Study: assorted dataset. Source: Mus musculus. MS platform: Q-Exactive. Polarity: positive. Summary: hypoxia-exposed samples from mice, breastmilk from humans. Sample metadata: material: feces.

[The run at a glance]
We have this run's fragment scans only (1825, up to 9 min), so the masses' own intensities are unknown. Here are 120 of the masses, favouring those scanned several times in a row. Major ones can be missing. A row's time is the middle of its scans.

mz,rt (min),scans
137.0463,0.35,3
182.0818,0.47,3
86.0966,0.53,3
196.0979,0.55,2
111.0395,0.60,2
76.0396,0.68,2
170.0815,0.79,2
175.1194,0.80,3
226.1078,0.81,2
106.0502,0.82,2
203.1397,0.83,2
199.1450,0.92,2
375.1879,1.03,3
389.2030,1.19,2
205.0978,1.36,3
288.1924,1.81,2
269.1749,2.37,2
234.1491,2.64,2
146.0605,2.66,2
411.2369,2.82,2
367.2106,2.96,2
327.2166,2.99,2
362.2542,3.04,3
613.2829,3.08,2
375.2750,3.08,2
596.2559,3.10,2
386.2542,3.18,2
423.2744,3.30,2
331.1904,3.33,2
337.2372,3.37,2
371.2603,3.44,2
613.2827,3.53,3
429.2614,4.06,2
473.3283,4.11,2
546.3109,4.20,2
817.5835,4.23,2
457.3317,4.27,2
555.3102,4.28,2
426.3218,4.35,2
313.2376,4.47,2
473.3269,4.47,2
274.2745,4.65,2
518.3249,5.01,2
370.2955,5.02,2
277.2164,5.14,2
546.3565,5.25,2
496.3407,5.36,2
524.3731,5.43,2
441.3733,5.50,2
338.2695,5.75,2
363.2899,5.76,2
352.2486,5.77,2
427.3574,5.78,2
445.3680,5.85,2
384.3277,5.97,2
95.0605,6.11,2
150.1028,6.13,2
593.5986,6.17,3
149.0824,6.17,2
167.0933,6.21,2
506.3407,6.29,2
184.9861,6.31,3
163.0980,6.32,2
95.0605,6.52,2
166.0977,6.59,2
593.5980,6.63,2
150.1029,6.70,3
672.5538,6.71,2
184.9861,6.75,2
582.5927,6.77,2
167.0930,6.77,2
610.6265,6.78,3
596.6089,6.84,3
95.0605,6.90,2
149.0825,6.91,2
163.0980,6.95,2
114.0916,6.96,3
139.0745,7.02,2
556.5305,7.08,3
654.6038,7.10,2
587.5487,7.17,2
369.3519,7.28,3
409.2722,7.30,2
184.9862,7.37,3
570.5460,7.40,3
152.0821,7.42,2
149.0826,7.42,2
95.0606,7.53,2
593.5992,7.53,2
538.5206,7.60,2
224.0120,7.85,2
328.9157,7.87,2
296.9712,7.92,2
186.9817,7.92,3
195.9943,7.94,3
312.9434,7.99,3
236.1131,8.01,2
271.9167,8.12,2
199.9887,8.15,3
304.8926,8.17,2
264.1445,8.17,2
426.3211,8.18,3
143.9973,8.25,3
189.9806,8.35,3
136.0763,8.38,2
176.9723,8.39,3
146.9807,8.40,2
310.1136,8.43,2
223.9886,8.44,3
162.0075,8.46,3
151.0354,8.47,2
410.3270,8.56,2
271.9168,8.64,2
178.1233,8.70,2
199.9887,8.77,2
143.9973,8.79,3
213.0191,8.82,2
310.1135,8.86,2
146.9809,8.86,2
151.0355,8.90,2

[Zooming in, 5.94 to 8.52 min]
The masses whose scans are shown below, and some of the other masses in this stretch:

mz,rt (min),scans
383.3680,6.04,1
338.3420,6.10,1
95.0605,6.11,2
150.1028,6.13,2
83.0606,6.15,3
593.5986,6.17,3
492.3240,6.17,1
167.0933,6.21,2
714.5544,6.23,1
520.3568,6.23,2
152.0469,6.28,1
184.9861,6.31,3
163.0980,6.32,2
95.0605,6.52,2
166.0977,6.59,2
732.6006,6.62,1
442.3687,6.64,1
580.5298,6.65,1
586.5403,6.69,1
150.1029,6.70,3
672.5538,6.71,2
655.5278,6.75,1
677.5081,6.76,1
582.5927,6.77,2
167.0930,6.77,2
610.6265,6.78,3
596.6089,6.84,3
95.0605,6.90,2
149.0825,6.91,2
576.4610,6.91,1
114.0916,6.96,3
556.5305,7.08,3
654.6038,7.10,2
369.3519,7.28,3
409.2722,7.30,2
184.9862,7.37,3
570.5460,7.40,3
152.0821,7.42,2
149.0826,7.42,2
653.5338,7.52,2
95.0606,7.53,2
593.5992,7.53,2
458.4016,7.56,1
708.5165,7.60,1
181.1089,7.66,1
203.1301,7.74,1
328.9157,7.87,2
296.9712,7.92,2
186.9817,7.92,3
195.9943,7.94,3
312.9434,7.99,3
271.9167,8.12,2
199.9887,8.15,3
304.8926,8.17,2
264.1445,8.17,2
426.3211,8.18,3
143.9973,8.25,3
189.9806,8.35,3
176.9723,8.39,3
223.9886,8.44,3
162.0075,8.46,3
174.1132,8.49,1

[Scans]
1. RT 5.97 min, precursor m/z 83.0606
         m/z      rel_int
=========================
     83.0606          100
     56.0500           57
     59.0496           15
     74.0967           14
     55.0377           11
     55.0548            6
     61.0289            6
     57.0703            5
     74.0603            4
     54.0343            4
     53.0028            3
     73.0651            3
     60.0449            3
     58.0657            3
Ion C4H7N2+, likely [M+H]+ of C4H6N2; structure open. Estimated probability 0.98.
Structure candidates for C4H6N2 [M+H]+, most likely first:
  0.36 1-Methylimidazole, Cn1ccnc1
  0.07 4-methylimidazole, Cc1cnc[nH]1
  0.57 not listed
Peak formulas, by exact mass:
  83.0606 C4H7N2+ (precursor)
  56.0500 C3H6N+ (HCN lost)
  54.0343 C3H4N+ (CH3N lost)

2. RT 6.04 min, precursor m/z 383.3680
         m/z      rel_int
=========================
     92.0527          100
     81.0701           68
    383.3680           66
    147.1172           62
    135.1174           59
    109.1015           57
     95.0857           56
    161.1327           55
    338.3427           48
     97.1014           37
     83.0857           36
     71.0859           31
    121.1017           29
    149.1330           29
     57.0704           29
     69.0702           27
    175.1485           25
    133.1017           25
Ion formula C28H47+; adduct and structure open. Estimated probability 1.00. Class: Steroids and steroid derivatives.
Structure candidates, most likely first:
  0.26 Campesterol, CC(C)C(C)CCC(C)C1CCC2C3CC=C4CC(O)CCC4(C)C3CCC12C as [M+H-H2O]+
  0.04 6alpha-hydroxycampestanol, CC(C)C(C)CCC(C)C1CCC2C3CC(O)C4CC(O)CCC4(C)C3CCC12C as [M+H-2H2O]+
  0.70 not listed
Peak formulas, by exact mass:
  383.3680 C28H47+ (precursor)
  175.1485 C13H19+
  161.1327 C12H17+
  149.1330 C11H17+
  147.1172 C11H15+
  135.1174 C10H15+
  109.1015 C8H13+
  97.1014 C7H13+
  95.0857 C7H11+
  83.0857 C6H11+
  81.0701 C6H9+
  71.0859 C5H11+
  69.0702 C5H9+
  57.0704 C4H9+

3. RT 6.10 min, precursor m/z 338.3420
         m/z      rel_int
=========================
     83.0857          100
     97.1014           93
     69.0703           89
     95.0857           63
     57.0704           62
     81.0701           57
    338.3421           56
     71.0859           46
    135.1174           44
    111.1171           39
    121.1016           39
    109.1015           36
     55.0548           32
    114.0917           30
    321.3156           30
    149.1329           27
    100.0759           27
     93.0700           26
Ion formula C22H44NO+; adduct and structure open. Estimated probability 1.00. Class: Fatty Acyls.
Peak formulas, by exact mass:
  338.3421 C22H44NO+ (precursor)
  321.3156 C22H41O+ (NH3 lost)
  149.1329 C11H17+
  135.1174 C10H15+
  114.0917 C6H12NO+
  111.1171 C8H15+
  109.1015 C8H13+
  100.0759 C5H10NO+
  97.1014 C7H13+
  95.0857 C7H11+
  93.0700 C7H9+
  83.0857 C6H11+
  81.0701 C6H9+
  71.0859 C5H11+
  69.0703 C5H9+
  57.0704 C4H9+
  55.0548 C4H7+

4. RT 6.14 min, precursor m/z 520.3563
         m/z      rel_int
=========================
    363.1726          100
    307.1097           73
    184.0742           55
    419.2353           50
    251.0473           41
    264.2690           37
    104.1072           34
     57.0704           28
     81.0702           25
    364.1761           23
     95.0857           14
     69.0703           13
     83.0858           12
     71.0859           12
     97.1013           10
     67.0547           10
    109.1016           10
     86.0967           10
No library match. No formula scored well. Fragments with one fitting formula: 109.1016 C8H13+, 104.1072 C5H14NO+, 97.1013 C7H13+, 95.0857 C7H11+, 86.0967 C5H12N+, 83.0858 C6H11+, 81.0702 C6H9+, 71.0859 C5H11+, 69.0703 C5H9+, 67.0547 C5H7+, 57.0704 C4H9+.

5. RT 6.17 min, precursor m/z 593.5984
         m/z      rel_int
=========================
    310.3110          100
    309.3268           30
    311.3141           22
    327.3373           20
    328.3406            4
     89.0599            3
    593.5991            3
Likely CCCCCCCCCCCCCCCCCC(=O)NCCNC(=O)CCCCCCCCCCCCCCCCC or a close isomer (C38H76N2O2, [M+H]+). Estimated probability 0.75.
Peak formulas, by exact mass:
  593.5991 C38H77N2O2+ (precursor)
  327.3373 C20H43N2O+
  310.3110 C20H40NO+
  309.3268 C20H41N2+

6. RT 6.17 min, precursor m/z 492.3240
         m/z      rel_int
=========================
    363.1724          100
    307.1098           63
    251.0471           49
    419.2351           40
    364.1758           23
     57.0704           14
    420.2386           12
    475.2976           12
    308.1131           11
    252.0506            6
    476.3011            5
Tentatively bis(2,4-ditert-butylphenyl) hydrogen phosphate, CC(C)(C)c1ccc(OP(=O)(O)Oc2ccc(C(C)(C)C)cc2C(C)(C)C)c(C(C)(C)C)c1 (C28H43O4P, [M+NH4]+). Estimated probability 0.64. Class: Organic phosphoric acids and derivatives.
Structure candidates for C28H43O4P [M+NH4]+, most likely first:
  0.64 bis(2,4-ditert-butylphenyl) hydrogen phosphate, CC(C)(C)c1ccc(OP(=O)(O)Oc2ccc(C(C)(C)C)cc2C(C)(C)C)c(C(C)(C)C)c1
  0.04 bis(2,6-ditert-butylphenyl) hydrogen phosphate, CC(C)(C)c1cccc(C(C)(C)C)c1OP(=O)(O)Oc1c(C(C)(C)C)cccc1C(C)(C)C
  0.03 bis(3,5-ditert-butylphenyl) hydrogen phosphate, CC(C)(C)c1cc(OP(=O)(O)Oc2cc(C(C)(C)C)cc(C(C)(C)C)c2)cc(C(C)(C)C)c1
  0.29 not listed
Peak formulas, by exact mass:
  475.2976 C28H44O4P+ (NH3 lost)
  419.2351 C24H36O4P+ (C4H11N lost)
  363.1724 C20H28O4P+
  307.1098 C16H20O4P+
  251.0471 C12H12O4P+
  57.0704 C4H9+

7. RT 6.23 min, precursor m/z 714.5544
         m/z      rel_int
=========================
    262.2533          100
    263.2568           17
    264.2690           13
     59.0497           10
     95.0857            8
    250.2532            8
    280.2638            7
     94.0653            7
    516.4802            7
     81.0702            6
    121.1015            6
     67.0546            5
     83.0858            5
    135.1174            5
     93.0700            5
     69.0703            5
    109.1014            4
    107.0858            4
A weak lead: HexCer 34:2;O3, C40H75NO9, [M+H]+. Estimated probability 0.65.
Peak formulas, by exact mass:
  516.4802 C34H62NO2+
  280.2638 C18H34NO+
  264.2690 C18H34N+
  262.2533 C18H32N+
  250.2532 C17H32N+
  135.1174 C10H15+
  109.1014 C8H13+
  95.0857 C7H11+
  94.0653 C6H8N+
  93.0700 C7H9+
  83.0858 C6H11+
  81.0702 C6H9+
  69.0703 C5H9+
  67.0546 C5H7+
  59.0497 C3H7O+

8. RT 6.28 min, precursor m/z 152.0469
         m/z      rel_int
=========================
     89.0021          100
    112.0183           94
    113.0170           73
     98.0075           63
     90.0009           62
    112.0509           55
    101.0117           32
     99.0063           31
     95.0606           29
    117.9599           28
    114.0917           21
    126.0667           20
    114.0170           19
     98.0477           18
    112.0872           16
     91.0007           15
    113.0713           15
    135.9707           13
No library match. No formula scored well. Fragments with one fitting formula: 112.0509 C4H6N3O+.

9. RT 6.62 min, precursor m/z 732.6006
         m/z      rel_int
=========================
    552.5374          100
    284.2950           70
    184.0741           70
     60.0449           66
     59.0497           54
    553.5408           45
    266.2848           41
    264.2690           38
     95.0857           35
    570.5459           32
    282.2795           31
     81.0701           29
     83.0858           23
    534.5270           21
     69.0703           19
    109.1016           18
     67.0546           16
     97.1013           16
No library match. No formula scored well. Precursor loses C6H12O6 to 552.5374. Fragments with one fitting formula: 109.1016 C8H13+, 97.1013 C7H13+, 95.0857 C7H11+, 83.0858 C6H11+, 81.0701 C6H9+, 69.0703 C5H9+, 67.0546 C5H7+, 60.0449 C2H6NO+, 59.0497 C3H7O+.

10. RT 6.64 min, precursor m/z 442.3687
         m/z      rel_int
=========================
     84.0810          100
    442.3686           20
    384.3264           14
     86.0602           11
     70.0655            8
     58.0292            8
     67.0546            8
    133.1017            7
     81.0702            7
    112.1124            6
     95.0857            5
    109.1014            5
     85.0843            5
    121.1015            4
Ion C29H48NO2+, likely [M+H]+ of C29H47NO2; structure open. Estimated probability 0.80.
Structure candidates for C29H47NO2 [M+H]+, most likely first:
  0.15 COC1CCC2(C)C(CCC3C4CCC5(CC(C)=C4CC32)OC2CC(C)CNC2C5C)C1
  0.10 CC(CC1CCCCN(C)C1=O)C1CCC2C3CC=C4CC(O)CCC4(C)C3CCC12C
  0.06 CCN1CCCC(CC(C)C2CCC3C4CC=C5CC(O)CCC5(C)C4CCC23C)C1=O
  0.04 CC1=C2CC3C(CCC4CC(C)CCC43C)C2CCC2(C1)OC1CC(C)CN(O)C1C2C
  0.03 CC(=O)OC1CCC2(C)C(=CCC3C2CCC2(C)C(C(C)C4CCC(C)CN4)CCC32)C1 (in silico)
  0.62 not listed
Peak formulas, by exact mass:
  442.3686 C29H48NO2+ (precursor)
  384.3264 C26H42NO+ (C3H6O lost)
  112.1124 C7H14N+
  109.1014 C8H13+
  95.0857 C7H11+
  86.0602 C4H8NO+
  84.0810 C5H10N+
  81.0702 C6H9+
  70.0655 C4H8N+
  67.0546 C5H7+
  58.0292 C2H4NO+

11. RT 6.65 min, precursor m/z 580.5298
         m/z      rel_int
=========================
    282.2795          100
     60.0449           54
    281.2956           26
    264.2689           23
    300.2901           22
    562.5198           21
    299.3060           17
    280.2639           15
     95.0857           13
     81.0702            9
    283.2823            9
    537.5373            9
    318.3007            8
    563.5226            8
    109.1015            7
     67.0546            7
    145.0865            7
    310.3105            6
Ion formula probably C36H70NO4+. Another ion of the same compound would help confirm this. Estimated probability 0.88.
Peak formulas, by exact mass:
  562.5198 C36H68NO3+ (H2O lost)
  318.3007 C18H40NO3+
  310.3105 C20H40NO+
  300.2901 C18H38NO2+
  282.2795 C18H36NO+
  280.2639 C18H34NO+
  264.2689 C18H34N+
  145.0865 C7H13O3+
  109.1015 C8H13+
  95.0857 C7H11+
  81.0702 C6H9+
  67.0546 C5H7+
  60.0449 C2H6NO+

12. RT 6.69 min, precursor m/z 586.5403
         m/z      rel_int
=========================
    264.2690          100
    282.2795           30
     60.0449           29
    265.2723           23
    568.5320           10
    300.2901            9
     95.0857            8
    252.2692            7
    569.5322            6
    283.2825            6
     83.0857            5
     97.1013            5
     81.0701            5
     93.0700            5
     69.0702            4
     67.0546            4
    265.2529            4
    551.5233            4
Probably Cer 35:0;O4, C35H71NO5, as [M+H]+. Estimated probability 0.83.
Peak formulas, by exact mass:
  568.5320 C35H70NO4+ (H2O lost)
  300.2901 C18H38NO2+
  282.2795 C18H36NO+
  264.2690 C18H34N+
  252.2692 C17H34N+
  97.1013 C7H13+
  95.0857 C7H11+
  93.0700 C7H9+
  83.0857 C6H11+
  81.0701 C6H9+
  69.0702 C5H9+
  60.0449 C2H6NO+

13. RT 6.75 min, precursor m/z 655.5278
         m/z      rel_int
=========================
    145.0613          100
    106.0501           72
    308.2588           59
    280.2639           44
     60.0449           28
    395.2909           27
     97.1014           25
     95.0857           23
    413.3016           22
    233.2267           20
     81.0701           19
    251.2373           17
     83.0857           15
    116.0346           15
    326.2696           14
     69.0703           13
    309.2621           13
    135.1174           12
Ion C37H71N2O7+, likely [M+H]+ of C37H70N2O7; structure open. Estimated probability 1.00.
Peak formulas, by exact mass:
  413.3016 C22H41N2O5+
  395.2909 C22H39N2O4+
  326.2696 C19H36NO3+
  308.2588 C19H34NO2+
  280.2639 C18H34NO+
  251.2373 C17H31O+
  233.2267 C17H29+
  145.0613 C5H9N2O3+
  135.1174 C10H15+
  116.0346 C4H6NO3+
  106.0501 C3H8NO3+
  97.1014 C7H13+
  95.0857 C7H11+
  83.0857 C6H11+
  81.0701 C6H9+
  69.0703 C5H9+
  60.0449 C2H6NO+

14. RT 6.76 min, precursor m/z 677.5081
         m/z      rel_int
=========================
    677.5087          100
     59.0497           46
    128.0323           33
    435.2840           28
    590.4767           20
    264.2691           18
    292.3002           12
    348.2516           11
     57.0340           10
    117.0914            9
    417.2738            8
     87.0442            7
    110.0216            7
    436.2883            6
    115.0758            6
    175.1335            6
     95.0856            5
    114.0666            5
Elutes with scan 13, and together they fit one molecule, C37H70N2O7, as [M+H]+ there and [M+Na]+ here. [M+Na]+ of C37H70N2O7; a weak lead is CCCC(C)CCCCCCCCCC(CC(=O)NCC(=O)NC(CO)C(=O)O)OC(=O)CCCCCCCCCCCC(C)C or something close to it. Another ion of the same compound would help confirm this. Estimated probability 0.52.
Peak formulas, by exact mass:
  677.5087 C37H70N2NaO7+ (precursor)
  590.4767 C34H65NNaO5+ (C3H5NO2 lost)
  435.2840 C22H40N2NaO5+
  417.2738 C22H38N2NaO4+
  348.2516 C19H35NNaO3+
  292.3002 C20H38N+
  264.2691 C18H34N+
  175.1335 C9H19O3+
  128.0323 C3H7NNaO3+
  117.0914 C6H13O2+
  115.0758 C6H11O2+
  110.0216 C3H5NNaO2+
  95.0856 C7H11+
  87.0442 C4H7O2+
  59.0497 C3H7O+
  57.0340 C3H5O+

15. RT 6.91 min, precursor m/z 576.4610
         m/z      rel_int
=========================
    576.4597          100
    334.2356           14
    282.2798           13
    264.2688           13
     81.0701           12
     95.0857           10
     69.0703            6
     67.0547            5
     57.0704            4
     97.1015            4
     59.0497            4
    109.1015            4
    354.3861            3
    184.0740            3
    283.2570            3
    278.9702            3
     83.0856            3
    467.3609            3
[M+Na]+ of C33H63NO5; a weak lead is CC(C)CCCCCCCCCCCC(=O)OC(CCCCCCCCCCC(C)C)CC(=O)NCC(=O)O or something close to it. Estimated probability 0.51. Class: Carboxylic acids and derivatives. Another ion of the same compound would help confirm this.
Peak formulas, by exact mass:
  576.4597 C33H63NNaO5+ (precursor)
  334.2356 C18H33NNaO3+
  282.2798 C18H36NO+
  264.2688 C18H34N+
  109.1015 C8H13+
  97.1015 C7H13+
  95.0857 C7H11+
  83.0856 C6H11+
  81.0701 C6H9+
  69.0703 C5H9+
  67.0547 C5H7+
  59.0497 C3H7O+
  57.0704 C4H9+

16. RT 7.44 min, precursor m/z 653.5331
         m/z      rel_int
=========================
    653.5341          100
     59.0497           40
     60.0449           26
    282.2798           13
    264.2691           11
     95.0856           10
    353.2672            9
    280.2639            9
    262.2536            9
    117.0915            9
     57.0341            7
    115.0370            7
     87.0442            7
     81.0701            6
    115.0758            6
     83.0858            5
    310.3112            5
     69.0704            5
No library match. No formula scored well. Fragments with one fitting formula: 117.0915 C6H13O2+, 115.0758 C6H11O2+, 95.0856 C7H11+, 87.0442 C4H7O2+, 83.0858 C6H11+, 81.0701 C6H9+, 69.0704 C5H9+, 60.0449 C2H6NO+, 59.0497 C3H7O+, 57.0341 C3H5O+.

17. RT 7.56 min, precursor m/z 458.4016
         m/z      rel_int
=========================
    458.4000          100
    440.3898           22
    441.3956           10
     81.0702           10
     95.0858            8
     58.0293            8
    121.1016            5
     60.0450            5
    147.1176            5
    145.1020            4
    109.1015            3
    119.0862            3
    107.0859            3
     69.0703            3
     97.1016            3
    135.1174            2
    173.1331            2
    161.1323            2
Ion formula probably C30H52NO2+. Estimated probability 0.76.
Peak formulas, by exact mass:
  458.4000 C30H52NO2+ (precursor)
  440.3898 C30H50NO+ (H2O lost)
  173.1331 C13H17+
  161.1323 C12H17+
  147.1176 C11H15+
  145.1020 C11H13+
  135.1174 C10H15+
  119.0862 C9H11+
  109.1015 C8H13+
  107.0859 C8H11+
  97.1016 C7H13+
  95.0858 C7H11+
  81.0702 C6H9+
  69.0703 C5H9+
  60.0450 C2H6NO+
  58.0293 C2H4NO+

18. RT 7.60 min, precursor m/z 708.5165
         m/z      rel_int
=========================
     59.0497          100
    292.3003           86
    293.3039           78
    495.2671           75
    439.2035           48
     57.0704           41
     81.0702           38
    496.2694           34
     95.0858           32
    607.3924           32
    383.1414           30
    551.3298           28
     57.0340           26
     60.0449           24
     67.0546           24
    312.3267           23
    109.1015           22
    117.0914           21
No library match. No formula scored well. Fragments with one fitting formula: 117.0914 C6H13O2+, 109.1015 C8H13+, 95.0858 C7H11+, 81.0702 C6H9+, 67.0546 C5H7+, 60.0449 C2H6NO+, 59.0497 C3H7O+, 57.0704 C4H9+, 57.0340 C3H5O+.

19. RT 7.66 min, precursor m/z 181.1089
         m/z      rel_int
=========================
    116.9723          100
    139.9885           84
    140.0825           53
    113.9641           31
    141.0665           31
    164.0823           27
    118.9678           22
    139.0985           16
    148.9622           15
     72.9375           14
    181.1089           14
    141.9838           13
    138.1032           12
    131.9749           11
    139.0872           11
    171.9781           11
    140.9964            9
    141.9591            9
Ion formula probably C8H13N4O+. Another ion of the same compound would help confirm this. Much of the strong signal is not assigned to this ion.

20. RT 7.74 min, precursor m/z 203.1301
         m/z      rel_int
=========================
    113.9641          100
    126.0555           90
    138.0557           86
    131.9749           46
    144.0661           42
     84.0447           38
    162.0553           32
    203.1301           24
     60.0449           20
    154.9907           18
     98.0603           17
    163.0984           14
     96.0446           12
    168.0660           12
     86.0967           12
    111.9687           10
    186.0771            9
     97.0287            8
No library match. No formula scored well. Fragments with one fitting formula: 163.0984 C8H11N4+, 86.0967 C5H12N+.

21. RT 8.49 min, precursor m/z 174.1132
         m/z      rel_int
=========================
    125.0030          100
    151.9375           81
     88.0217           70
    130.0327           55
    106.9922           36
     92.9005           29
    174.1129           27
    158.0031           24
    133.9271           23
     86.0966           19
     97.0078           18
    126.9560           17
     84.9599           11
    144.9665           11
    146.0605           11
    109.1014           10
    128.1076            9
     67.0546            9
Ion formula probably C8H16NO3+. Much of the strong signal is not assigned to this ion.

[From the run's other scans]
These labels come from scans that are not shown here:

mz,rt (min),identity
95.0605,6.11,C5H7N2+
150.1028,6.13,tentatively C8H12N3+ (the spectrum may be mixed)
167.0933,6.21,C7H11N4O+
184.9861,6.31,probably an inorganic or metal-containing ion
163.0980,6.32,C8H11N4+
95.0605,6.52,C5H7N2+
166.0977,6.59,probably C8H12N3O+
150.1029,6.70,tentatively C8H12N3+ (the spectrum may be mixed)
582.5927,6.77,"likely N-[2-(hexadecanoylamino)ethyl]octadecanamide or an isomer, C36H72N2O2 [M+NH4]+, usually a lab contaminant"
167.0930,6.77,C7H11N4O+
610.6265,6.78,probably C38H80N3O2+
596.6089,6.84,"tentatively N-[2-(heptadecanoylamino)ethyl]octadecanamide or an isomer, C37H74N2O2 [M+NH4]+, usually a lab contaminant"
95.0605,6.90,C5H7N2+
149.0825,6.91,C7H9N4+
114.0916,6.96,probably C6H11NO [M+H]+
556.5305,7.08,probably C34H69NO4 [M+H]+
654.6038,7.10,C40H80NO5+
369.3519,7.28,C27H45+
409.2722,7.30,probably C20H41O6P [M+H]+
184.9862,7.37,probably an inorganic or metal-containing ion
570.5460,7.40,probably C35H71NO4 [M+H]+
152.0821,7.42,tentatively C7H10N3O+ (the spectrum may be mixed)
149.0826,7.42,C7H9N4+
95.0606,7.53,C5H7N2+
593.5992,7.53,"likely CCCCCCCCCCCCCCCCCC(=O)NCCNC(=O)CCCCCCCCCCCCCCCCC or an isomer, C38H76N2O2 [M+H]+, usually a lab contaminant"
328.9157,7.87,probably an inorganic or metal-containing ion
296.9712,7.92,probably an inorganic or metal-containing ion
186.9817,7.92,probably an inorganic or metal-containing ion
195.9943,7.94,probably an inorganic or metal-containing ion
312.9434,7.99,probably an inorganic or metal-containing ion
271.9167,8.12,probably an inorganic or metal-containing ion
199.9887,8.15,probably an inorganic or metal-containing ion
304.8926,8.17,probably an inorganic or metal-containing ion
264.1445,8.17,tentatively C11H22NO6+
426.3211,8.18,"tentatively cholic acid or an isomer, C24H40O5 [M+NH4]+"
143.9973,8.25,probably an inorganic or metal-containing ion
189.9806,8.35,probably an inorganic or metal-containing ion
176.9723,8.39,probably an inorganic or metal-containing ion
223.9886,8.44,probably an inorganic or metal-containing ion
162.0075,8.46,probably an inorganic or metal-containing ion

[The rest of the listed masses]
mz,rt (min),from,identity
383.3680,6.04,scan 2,C28H47+
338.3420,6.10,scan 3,C22H44NO+
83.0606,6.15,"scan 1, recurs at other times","probably C4H6N2 [M+H]+ (perhaps background, or a peak's tail)"
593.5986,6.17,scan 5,"likely CCCCCCCCCCCCCCCCCC(=O)NCCNC(=O)CCCCCCCCCCCCCCCCC or an isomer, C38H76N2O2 [M+H]+, usually a lab contaminant"
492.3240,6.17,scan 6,"tentatively bis(2,4-ditert-butylphenyl) hydrogen phosphate, C28H43O4P [M+NH4]+, usually a lab contaminant"
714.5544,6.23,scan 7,"tentatively HexCer 34:2;O3, C40H75NO9 [M+H]+"
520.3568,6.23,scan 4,not assigned
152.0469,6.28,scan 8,not assigned
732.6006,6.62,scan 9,not assigned
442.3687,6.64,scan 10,probably C29H47NO2 [M+H]+
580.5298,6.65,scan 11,tentatively C36H70NO4+
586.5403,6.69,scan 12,"likely Cer 35:0;O4, C35H71NO5 [M+H]+"
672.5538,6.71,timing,probably [M+NH4]+ of the molecule that gives 677.5081 (C37H70N2O7)
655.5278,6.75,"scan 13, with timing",probably [M+H]+ of the molecule that gives 677.5081 (C37H70N2O7)
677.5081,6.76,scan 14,"tentatively CCCC(C)CCCCCCCCCC(CC(=O)NCC(=O)NC(CO)C(=O)O)OC(=O)CCCCCCCCCCCC(C)C or an isomer, C37H70N2O7 [M+Na]+"
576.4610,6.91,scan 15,"tentatively CC(C)CCCCCCCCCCCC(=O)OC(CCCCCCCCCCC(C)C)CC(=O)NCC(=O)O or an isomer, C33H63NO5 [M+Na]+"
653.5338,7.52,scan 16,not assigned
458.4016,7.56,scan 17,tentatively C30H52NO2+
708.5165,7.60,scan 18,not assigned
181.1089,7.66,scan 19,tentatively C8H13N4O+ (the spectrum may be mixed)
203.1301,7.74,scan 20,not assigned
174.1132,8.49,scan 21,tentatively C8H16NO3+ (the spectrum may be mixed)

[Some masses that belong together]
- At 6.76 min, 3 masses probably come from one molecule, tentatively CCCC(C)CCCCCCCCCC(CC(=O)NCC(=O)NC(CO)C(=O)O)OC(=O)CCCCCCCCCCCC(C)C or an isomer (C37H70N2O7): 677.5081 [M+Na]+, 655.5278 [M+H]+ and 672.5538 [M+NH4]+.